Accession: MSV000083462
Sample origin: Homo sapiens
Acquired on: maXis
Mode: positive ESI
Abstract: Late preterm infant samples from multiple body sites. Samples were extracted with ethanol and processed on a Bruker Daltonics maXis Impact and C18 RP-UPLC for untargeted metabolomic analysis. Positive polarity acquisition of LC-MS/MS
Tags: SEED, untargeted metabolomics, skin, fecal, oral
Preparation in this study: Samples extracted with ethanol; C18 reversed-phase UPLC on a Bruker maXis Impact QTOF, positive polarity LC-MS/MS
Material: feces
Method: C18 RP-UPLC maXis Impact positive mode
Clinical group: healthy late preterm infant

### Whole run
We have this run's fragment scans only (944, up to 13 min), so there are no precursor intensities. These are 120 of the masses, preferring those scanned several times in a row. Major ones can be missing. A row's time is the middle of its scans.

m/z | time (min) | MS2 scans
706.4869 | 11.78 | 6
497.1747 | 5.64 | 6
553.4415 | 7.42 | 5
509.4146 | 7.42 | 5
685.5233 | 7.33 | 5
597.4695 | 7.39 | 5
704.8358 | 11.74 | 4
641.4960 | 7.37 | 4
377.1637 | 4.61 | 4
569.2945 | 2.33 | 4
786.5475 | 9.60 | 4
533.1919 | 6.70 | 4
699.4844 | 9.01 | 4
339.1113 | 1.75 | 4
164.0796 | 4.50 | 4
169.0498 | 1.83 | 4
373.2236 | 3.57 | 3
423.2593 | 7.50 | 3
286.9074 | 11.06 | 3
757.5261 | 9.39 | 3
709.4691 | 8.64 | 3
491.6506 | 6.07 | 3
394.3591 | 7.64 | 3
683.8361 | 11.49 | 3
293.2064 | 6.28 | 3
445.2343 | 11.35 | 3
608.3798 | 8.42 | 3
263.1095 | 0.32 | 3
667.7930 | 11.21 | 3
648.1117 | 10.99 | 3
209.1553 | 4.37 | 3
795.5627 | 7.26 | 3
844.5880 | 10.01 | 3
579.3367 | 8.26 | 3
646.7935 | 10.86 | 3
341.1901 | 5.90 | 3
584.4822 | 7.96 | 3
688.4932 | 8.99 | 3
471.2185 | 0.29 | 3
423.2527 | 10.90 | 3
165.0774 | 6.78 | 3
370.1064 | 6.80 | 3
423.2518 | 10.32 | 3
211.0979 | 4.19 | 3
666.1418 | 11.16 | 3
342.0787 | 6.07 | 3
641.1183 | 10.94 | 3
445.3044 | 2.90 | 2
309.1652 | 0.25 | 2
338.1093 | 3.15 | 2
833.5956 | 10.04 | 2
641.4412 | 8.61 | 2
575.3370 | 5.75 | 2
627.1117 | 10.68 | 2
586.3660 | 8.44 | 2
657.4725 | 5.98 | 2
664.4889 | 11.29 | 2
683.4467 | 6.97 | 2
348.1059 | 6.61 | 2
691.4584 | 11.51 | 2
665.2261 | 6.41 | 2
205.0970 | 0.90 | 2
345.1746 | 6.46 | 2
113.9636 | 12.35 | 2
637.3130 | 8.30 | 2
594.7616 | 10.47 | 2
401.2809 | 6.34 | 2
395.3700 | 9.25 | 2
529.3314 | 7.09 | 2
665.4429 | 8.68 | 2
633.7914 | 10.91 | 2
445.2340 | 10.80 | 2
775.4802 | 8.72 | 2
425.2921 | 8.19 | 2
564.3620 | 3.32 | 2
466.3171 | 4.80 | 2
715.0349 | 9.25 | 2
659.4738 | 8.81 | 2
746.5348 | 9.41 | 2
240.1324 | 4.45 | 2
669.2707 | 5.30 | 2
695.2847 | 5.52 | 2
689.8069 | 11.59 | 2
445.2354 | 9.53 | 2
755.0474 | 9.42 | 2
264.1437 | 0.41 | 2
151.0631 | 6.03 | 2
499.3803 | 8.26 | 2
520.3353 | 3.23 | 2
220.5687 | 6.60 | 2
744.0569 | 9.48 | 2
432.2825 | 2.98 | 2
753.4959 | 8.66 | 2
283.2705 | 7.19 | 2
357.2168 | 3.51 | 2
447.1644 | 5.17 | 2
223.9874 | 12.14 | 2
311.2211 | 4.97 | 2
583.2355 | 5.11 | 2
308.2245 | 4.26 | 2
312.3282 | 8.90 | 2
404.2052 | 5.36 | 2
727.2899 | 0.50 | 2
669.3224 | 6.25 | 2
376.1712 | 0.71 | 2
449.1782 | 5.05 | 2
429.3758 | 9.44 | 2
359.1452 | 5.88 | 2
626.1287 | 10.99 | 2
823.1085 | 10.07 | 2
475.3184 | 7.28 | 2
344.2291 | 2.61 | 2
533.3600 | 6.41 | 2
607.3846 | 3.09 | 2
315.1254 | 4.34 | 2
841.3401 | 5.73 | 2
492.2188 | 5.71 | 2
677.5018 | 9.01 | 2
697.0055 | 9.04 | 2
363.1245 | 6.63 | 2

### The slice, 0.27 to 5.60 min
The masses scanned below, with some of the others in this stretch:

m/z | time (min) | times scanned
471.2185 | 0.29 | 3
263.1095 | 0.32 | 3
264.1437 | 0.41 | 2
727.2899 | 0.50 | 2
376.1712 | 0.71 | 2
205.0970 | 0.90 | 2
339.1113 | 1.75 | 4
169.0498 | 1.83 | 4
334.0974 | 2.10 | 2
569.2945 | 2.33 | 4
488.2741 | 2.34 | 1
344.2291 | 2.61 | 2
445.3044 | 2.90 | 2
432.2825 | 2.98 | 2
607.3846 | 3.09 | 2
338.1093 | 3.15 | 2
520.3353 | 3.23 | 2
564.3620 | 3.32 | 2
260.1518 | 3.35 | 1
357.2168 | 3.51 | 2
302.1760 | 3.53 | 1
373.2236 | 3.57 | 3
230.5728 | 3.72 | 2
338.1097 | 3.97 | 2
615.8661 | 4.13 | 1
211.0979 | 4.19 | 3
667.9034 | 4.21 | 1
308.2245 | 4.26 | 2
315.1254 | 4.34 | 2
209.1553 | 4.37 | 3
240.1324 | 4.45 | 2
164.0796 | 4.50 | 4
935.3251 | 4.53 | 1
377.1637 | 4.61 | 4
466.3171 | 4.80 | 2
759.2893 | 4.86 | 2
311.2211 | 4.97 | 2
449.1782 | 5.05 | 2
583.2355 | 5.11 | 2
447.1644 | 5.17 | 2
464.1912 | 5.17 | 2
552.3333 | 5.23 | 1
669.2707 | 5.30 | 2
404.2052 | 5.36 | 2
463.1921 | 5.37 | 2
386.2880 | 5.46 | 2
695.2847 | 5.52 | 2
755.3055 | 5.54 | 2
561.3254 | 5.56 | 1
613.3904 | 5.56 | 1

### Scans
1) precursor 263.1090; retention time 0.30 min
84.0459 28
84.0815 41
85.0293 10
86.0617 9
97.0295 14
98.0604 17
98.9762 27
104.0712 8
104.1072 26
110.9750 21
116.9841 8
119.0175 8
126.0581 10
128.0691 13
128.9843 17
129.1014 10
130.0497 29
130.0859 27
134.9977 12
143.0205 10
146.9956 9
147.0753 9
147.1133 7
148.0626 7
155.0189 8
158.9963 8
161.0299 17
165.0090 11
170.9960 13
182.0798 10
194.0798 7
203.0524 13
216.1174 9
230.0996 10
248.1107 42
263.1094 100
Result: Fragments with one fitting formula: 147.0753 C5H11N2O3+, 104.1072 C5H14NO+, 104.0712 C4H10NO2+, 86.0617 C4H8NO+, 85.0293 C4H5O2+, 84.0815 C5H10N+, 84.0459 C4H6NO+. Often a marker: 104.1072 (choline), 84.0815 (lysine or pipecolate immonium), 84.0459 (glutamate or glutamine fragment); isomers are possible.

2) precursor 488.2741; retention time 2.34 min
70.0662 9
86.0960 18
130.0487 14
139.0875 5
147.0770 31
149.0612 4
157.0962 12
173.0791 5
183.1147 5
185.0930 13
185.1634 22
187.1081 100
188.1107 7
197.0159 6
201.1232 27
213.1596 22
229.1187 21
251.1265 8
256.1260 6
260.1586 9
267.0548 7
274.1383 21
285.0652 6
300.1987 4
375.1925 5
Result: Fragments with one fitting formula: 86.0960 C5H12N+, 70.0662 C4H8N+. Often a marker: 86.0960 (leucine or isoleucine immonium); isomers are possible.

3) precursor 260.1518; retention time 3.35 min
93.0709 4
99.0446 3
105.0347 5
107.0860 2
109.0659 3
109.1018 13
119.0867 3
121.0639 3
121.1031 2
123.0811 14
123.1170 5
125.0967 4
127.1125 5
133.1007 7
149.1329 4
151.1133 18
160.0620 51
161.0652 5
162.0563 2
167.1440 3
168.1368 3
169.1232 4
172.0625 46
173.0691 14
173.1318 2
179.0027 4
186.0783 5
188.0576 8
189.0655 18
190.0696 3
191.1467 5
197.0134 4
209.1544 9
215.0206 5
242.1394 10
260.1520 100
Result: Tentatively 1,N6-Hydroxy-epoxyoctenal-adenine, CCCCCC(O)c1cnc2c3[nH]cnc3ncn12 (C13H17N5O, [M+H]+).
Candidates for C13H17N5O [M+H]+, with the chance of each:
1,N6-Hydroxy-epoxyoctenal-adenine, CCCCCC(O)c1cnc2c3[nH]cnc3ncn12: 0.69
none of these: 0.31
Annotated peaks:
93.0709 C7H9+
105.0347 C7H5O+
107.0860 C8H11+
109.0659 C7H9O+
109.1018 C8H13+
119.0867 C9H11+
121.1031 C9H13+
123.0811 C8H11O+
123.1170 C9H15+
125.0967 C8H13O+
127.1125 C8H15O+
133.1007 C10H13+
151.1133 C10H15O+
160.0620 C7H6N5+
172.0625 C8H6N5+ (loss of C5H12O)
186.0783 C9H8N5+ (loss of C4H10O)
188.0576 C8H6N5O+ (loss of C5H12)
242.1394 C13H16N5+ (loss of H2O)
260.1520 precursor

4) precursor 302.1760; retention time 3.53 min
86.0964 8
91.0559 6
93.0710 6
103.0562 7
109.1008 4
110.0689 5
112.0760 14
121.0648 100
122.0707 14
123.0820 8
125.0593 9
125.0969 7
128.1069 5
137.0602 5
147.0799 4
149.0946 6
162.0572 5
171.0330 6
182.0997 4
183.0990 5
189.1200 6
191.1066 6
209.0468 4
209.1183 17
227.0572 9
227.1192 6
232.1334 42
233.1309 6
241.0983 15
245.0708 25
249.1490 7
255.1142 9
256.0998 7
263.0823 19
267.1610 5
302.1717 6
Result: Formula candidates: C18H24NO3+ 0.44. Fragments with one fitting formula: 93.0710 C7H9+, 86.0964 C5H12N+.

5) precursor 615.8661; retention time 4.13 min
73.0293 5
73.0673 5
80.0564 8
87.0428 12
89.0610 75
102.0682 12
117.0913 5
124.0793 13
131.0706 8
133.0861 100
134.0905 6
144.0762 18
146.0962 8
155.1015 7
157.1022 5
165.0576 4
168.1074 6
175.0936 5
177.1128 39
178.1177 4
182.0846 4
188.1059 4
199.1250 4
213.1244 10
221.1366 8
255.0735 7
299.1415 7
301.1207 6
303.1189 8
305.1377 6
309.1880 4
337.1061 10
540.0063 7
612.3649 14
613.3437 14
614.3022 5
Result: Fragments with one fitting formula: 157.1022 C12H13+, 89.0610 C4H9O2+, 87.0428 C4H7O2+, 73.0293 C3H5O2+. Often a marker: 89.0610 (polyethylene glycol unit); isomers are possible.

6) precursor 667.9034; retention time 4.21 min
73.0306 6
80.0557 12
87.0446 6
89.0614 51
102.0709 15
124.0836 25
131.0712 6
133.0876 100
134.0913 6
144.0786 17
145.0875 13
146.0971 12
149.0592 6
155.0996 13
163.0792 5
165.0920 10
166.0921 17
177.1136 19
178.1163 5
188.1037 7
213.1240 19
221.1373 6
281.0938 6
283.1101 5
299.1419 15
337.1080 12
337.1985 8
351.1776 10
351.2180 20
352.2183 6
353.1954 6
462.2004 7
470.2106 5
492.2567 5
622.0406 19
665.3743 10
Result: Fragments with one fitting formula: 89.0614 C4H9O2+, 87.0446 C4H7O2+. Often a marker: 89.0614 (polyethylene glycol unit); isomers are possible.

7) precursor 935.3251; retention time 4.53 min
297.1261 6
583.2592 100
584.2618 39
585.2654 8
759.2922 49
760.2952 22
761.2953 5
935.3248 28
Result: Tentative composition C45H51N4O18+.

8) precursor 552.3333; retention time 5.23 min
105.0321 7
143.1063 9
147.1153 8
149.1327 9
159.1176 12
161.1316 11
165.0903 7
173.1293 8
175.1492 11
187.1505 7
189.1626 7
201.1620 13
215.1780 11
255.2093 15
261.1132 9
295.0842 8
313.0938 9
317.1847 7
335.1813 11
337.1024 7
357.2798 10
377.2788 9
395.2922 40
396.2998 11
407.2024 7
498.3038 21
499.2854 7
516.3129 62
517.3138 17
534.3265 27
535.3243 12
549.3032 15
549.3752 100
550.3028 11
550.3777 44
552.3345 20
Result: Tentative composition C30H50NO6S+. A better scan would help confirm this.
Annotated peaks:
105.0321 C7H5O+
143.1063 C8H15O2+
149.1327 C11H17+
159.1176 C12H15+
161.1316 C12H17+
165.0903 C10H13O2+
175.1492 C13H19+
189.1626 C14H21+
215.1780 C16H23+
255.2093 C19H27+
261.1132 C15H17O4+
395.2922 C27H39O2+
498.3038 C30H44NO3S+ (loss of 3 H2O)
499.2854 C30H43O4S+ (loss of 2 H2O + NH3)
516.3129 C30H46NO4S+ (loss of 2 H2O)
534.3265 C30H48NO5S+ (loss of H2O)
552.3345 precursor

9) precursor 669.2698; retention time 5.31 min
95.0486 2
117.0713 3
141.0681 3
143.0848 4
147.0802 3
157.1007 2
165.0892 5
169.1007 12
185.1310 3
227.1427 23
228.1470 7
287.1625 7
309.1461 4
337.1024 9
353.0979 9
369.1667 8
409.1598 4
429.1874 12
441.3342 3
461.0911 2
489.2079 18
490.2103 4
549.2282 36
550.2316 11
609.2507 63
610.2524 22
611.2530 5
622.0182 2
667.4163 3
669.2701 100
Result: Tentative composition C30H46NaO15+. A better scan would help confirm this.
Annotated peaks:
117.0713 C9H9+
165.0892 C8H14NaO2+
369.1667 C20H26NaO5+
409.1598 C13H29O14+
429.1874 C22H30NaO7+
489.2079 C24H34NaO9+
549.2282 C26H38NaO11+
609.2507 C28H42NaO13+ (loss of C2H4O2)
669.2701 precursor

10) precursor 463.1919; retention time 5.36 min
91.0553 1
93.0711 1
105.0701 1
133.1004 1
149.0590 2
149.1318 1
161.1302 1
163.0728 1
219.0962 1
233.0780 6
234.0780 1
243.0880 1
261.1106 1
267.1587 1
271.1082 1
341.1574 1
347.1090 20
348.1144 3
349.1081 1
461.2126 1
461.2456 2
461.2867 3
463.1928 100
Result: Likely formula C22H32O9 ([M+Na]+, ion C22H32NaO9+).
Annotated peaks:
93.0711 C7H9+
233.0780 C11H14NaO4+
347.1090 C16H20NaO7+
463.1928 precursor

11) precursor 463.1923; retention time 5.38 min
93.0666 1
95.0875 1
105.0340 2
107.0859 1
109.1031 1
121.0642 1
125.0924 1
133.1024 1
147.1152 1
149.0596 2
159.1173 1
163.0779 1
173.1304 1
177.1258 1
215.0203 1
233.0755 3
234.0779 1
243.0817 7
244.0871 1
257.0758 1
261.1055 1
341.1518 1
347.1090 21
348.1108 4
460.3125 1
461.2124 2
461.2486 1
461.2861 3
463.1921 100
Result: Tentative composition C22H32NaO9+.
Annotated peaks:
105.0340 C7H5O+
109.1031 C8H13+
133.1024 C10H13+
177.1258 C10H18NaO+
215.0203 C8H7O7+
243.0817 C18H11O+
347.1090 C16H20NaO7+
463.1921 precursor

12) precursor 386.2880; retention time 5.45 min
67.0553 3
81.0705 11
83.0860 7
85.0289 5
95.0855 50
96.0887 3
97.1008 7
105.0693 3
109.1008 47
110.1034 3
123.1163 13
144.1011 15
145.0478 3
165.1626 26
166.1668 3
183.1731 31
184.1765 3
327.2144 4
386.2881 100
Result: Likely formula C21H39NO5 ([M+H]+, ion C21H40NO5+).
Annotated peaks:
67.0553 C5H7+
81.0705 C6H9+
83.0860 C6H11+
85.0289 C4H5O2+
95.0855 C7H11+
97.1008 C7H13+
105.0693 C8H9+
109.1008 C8H13+
123.1163 C9H15+
144.1011 C7H14NO2+
165.1626 C12H21+
183.1731 C12H23O+
327.2144 C18H31O5+ (loss of C3H9N)
386.2881 precursor

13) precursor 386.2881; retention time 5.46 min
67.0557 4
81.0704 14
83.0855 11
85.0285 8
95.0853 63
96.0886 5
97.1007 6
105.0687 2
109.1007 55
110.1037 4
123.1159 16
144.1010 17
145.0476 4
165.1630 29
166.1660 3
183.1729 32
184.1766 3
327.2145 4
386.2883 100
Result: Likely formula C21H39NO5 ([M+H]+, ion C21H40NO5+).
Annotated peaks:
67.0557 C5H7+
81.0704 C6H9+
83.0855 C6H11+
85.0285 C4H5O2+
95.0853 C7H11+
97.1007 C7H13+
109.1007 C8H13+
123.1159 C9H15+
144.1010 C7H14NO2+
165.1630 C12H21+
183.1729 C12H23O+
327.2145 C18H31O5+ (loss of C3H9N)
386.2883 precursor

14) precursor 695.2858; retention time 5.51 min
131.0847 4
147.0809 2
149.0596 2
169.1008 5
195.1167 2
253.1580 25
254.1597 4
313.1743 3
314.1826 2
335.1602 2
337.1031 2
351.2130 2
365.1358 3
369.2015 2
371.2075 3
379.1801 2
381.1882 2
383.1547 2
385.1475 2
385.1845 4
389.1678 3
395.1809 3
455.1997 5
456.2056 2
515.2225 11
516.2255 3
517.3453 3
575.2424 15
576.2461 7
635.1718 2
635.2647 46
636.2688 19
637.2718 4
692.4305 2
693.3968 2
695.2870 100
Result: Tentative composition C32H48NaO15+.
Annotated peaks:
335.1602 C20H24NaO3+
379.1801 C20H27O7+
389.1678 C14H29O12+
395.1809 C22H28NaO5+
515.2225 C26H36NaO9+
575.2424 C28H40NaO11+
635.2647 C30H44NaO13+ (loss of C2H4O2)
695.2870 precursor

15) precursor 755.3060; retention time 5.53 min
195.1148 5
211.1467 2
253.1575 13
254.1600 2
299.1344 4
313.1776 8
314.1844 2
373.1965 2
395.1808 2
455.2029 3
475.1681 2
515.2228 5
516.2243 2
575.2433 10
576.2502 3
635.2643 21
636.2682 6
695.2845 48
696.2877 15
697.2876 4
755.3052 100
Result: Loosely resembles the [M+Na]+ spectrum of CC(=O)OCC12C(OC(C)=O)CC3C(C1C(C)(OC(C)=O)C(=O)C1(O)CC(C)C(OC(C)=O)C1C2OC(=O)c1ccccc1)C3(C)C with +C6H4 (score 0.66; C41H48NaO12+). Losses from the precursor: C2H4O2 to 695.2845, C6H12O6 to 575.2433.

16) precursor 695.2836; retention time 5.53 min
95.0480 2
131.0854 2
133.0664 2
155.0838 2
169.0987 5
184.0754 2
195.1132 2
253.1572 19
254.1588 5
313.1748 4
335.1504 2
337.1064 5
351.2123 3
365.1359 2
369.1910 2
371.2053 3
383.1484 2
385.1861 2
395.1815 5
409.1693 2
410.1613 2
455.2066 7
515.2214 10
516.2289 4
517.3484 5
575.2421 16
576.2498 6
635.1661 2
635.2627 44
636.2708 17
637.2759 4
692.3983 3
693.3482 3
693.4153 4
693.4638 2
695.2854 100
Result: Tentative composition C32H48NaO15+.
Annotated peaks:
133.0664 C9H9O+
313.1748 C18H26NaO3+
383.1484 C20H24NaO6+
395.1815 C22H28NaO5+
515.2214 C26H36NaO9+
575.2421 C28H40NaO11+
635.2627 C30H44NaO13+ (loss of C2H4O2)
695.2854 precursor

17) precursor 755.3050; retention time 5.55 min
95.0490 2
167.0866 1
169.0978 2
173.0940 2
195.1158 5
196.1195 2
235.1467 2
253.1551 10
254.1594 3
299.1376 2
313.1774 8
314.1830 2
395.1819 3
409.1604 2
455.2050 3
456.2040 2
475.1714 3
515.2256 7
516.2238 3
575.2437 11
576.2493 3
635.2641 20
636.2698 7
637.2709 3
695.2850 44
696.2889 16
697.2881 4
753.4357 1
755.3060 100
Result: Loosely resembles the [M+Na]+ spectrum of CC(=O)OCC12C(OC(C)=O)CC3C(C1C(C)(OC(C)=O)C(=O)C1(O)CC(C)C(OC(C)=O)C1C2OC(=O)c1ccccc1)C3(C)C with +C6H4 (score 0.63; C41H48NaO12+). Losses from the precursor: C2H4O2 to 695.2850, C6H12O6 to 575.2437.

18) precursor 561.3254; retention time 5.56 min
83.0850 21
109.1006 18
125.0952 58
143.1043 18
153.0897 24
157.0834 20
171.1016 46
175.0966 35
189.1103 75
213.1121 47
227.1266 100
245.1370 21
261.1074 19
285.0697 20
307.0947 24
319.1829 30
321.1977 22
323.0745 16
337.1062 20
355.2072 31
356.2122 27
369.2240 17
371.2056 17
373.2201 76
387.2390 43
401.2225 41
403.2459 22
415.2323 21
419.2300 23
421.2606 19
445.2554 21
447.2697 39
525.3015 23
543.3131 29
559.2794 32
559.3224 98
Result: Tentative composition C28H49O11+.
Annotated peaks:
83.0850 C6H11+
109.1006 C8H13+
125.0952 C8H13O+
153.0897 C9H13O2+
171.1016 C9H15O3+
175.0966 C8H15O4+
213.1121 C11H17O4+
227.1266 C12H19O4+
245.1370 C12H21O5+
307.0947 C19H15O4+
369.2240 C20H33O6+
371.2056 C19H31O7+
373.2201 C19H33O7+
387.2390 C20H35O7+
401.2225 C20H33O8+
415.2323 C21H35O8+
419.2300 C20H35O9+
445.2554 C26H37O6+
525.3015 C28H45O9+ (loss of 2 H2O)
543.3131 C28H47O10+ (loss of H2O)

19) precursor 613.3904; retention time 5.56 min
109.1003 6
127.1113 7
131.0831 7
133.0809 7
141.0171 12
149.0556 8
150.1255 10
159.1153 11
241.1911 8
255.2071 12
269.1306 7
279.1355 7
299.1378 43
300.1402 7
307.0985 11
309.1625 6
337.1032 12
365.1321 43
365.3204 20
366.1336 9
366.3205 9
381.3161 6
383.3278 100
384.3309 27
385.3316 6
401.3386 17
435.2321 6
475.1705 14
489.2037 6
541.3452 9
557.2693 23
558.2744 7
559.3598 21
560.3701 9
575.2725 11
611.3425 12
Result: Tentative composition C33H57O10+.
Candidates for C33H56O10 [M+H]+, with the chance of each:
cholestane-3,7,12,25-tetrol-3-glucuronide, CC(CCCC(C)(C)O)C1CCC2C3C(O)CC4CC(OC5OC(C(=O)O)C(O)C(O)C5O)CCC4(C)C3CC(O)C12C: 0.15
none of these: 0.85
Annotated peaks:
109.1003 C8H13+
127.1113 C8H15O+
141.0171 C6H5O4+
269.1306 C21H17+
279.1355 C19H19O2+
299.1378 C11H23O9+
307.0985 C19H15O4+
309.1625 C24H21+
383.3278 C27H43O+
401.3386 C27H45O2+
559.3598 C33H51O7+ (loss of 3 H2O)

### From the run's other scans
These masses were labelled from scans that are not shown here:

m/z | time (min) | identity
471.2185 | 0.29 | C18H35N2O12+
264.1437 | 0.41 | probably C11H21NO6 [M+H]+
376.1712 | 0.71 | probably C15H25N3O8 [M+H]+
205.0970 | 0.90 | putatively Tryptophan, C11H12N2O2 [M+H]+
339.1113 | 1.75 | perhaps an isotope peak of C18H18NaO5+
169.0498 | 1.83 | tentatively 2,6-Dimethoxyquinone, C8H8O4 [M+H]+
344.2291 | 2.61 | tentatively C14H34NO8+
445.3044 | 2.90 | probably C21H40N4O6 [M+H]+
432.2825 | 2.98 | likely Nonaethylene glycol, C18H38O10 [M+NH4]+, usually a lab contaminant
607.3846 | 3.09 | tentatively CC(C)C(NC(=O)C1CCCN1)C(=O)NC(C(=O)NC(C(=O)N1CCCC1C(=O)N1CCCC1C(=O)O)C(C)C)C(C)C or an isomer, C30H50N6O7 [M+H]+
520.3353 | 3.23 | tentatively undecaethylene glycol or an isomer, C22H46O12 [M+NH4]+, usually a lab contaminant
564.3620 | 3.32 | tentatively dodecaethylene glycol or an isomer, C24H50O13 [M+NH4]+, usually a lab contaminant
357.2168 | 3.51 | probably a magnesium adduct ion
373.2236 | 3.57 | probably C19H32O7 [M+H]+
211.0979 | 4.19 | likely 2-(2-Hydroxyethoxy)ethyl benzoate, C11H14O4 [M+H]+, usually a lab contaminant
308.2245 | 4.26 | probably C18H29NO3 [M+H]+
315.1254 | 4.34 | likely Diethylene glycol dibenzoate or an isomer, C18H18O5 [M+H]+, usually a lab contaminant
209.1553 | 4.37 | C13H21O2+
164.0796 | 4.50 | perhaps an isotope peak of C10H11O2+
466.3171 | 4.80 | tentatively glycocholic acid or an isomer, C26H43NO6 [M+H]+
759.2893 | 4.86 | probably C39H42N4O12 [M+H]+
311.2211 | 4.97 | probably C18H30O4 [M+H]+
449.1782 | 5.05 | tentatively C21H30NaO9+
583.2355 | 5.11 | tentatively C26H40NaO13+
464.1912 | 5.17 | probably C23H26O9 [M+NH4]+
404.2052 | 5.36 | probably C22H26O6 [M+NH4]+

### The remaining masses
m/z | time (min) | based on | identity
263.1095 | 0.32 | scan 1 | unknown
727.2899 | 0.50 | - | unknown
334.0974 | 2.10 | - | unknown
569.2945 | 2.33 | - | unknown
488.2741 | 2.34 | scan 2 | unknown
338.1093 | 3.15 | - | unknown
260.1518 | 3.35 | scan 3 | tentatively 1,N6-Hydroxy-epoxyoctenal-adenine, C13H17N5O [M+H]+
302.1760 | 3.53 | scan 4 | unknown
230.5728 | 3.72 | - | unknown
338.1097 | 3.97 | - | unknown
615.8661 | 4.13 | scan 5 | unknown
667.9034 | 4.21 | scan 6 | unknown
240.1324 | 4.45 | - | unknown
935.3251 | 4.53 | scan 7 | tentatively C45H51N4O18+
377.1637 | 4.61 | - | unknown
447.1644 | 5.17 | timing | probably [M+H]+ of the molecule that gives 464.1912 (C23H26O9)
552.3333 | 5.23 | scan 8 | tentatively C30H50NO6S+
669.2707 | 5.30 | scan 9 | tentatively C30H46NaO15+
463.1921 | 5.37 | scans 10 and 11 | probably C22H32O9 [M+Na]+
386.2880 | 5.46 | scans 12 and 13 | probably C21H39NO5 [M+H]+
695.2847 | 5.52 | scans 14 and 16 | tentatively C32H48NaO15+
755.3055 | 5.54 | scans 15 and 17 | unknown
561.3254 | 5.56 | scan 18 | tentatively C28H49O11+
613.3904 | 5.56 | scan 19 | tentatively C33H57O10+

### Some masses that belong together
- At 5.17 min, 2 masses probably come from one molecule, C23H26O9: 464.1912 [M+NH4]+ and 447.1644 [M+H]+.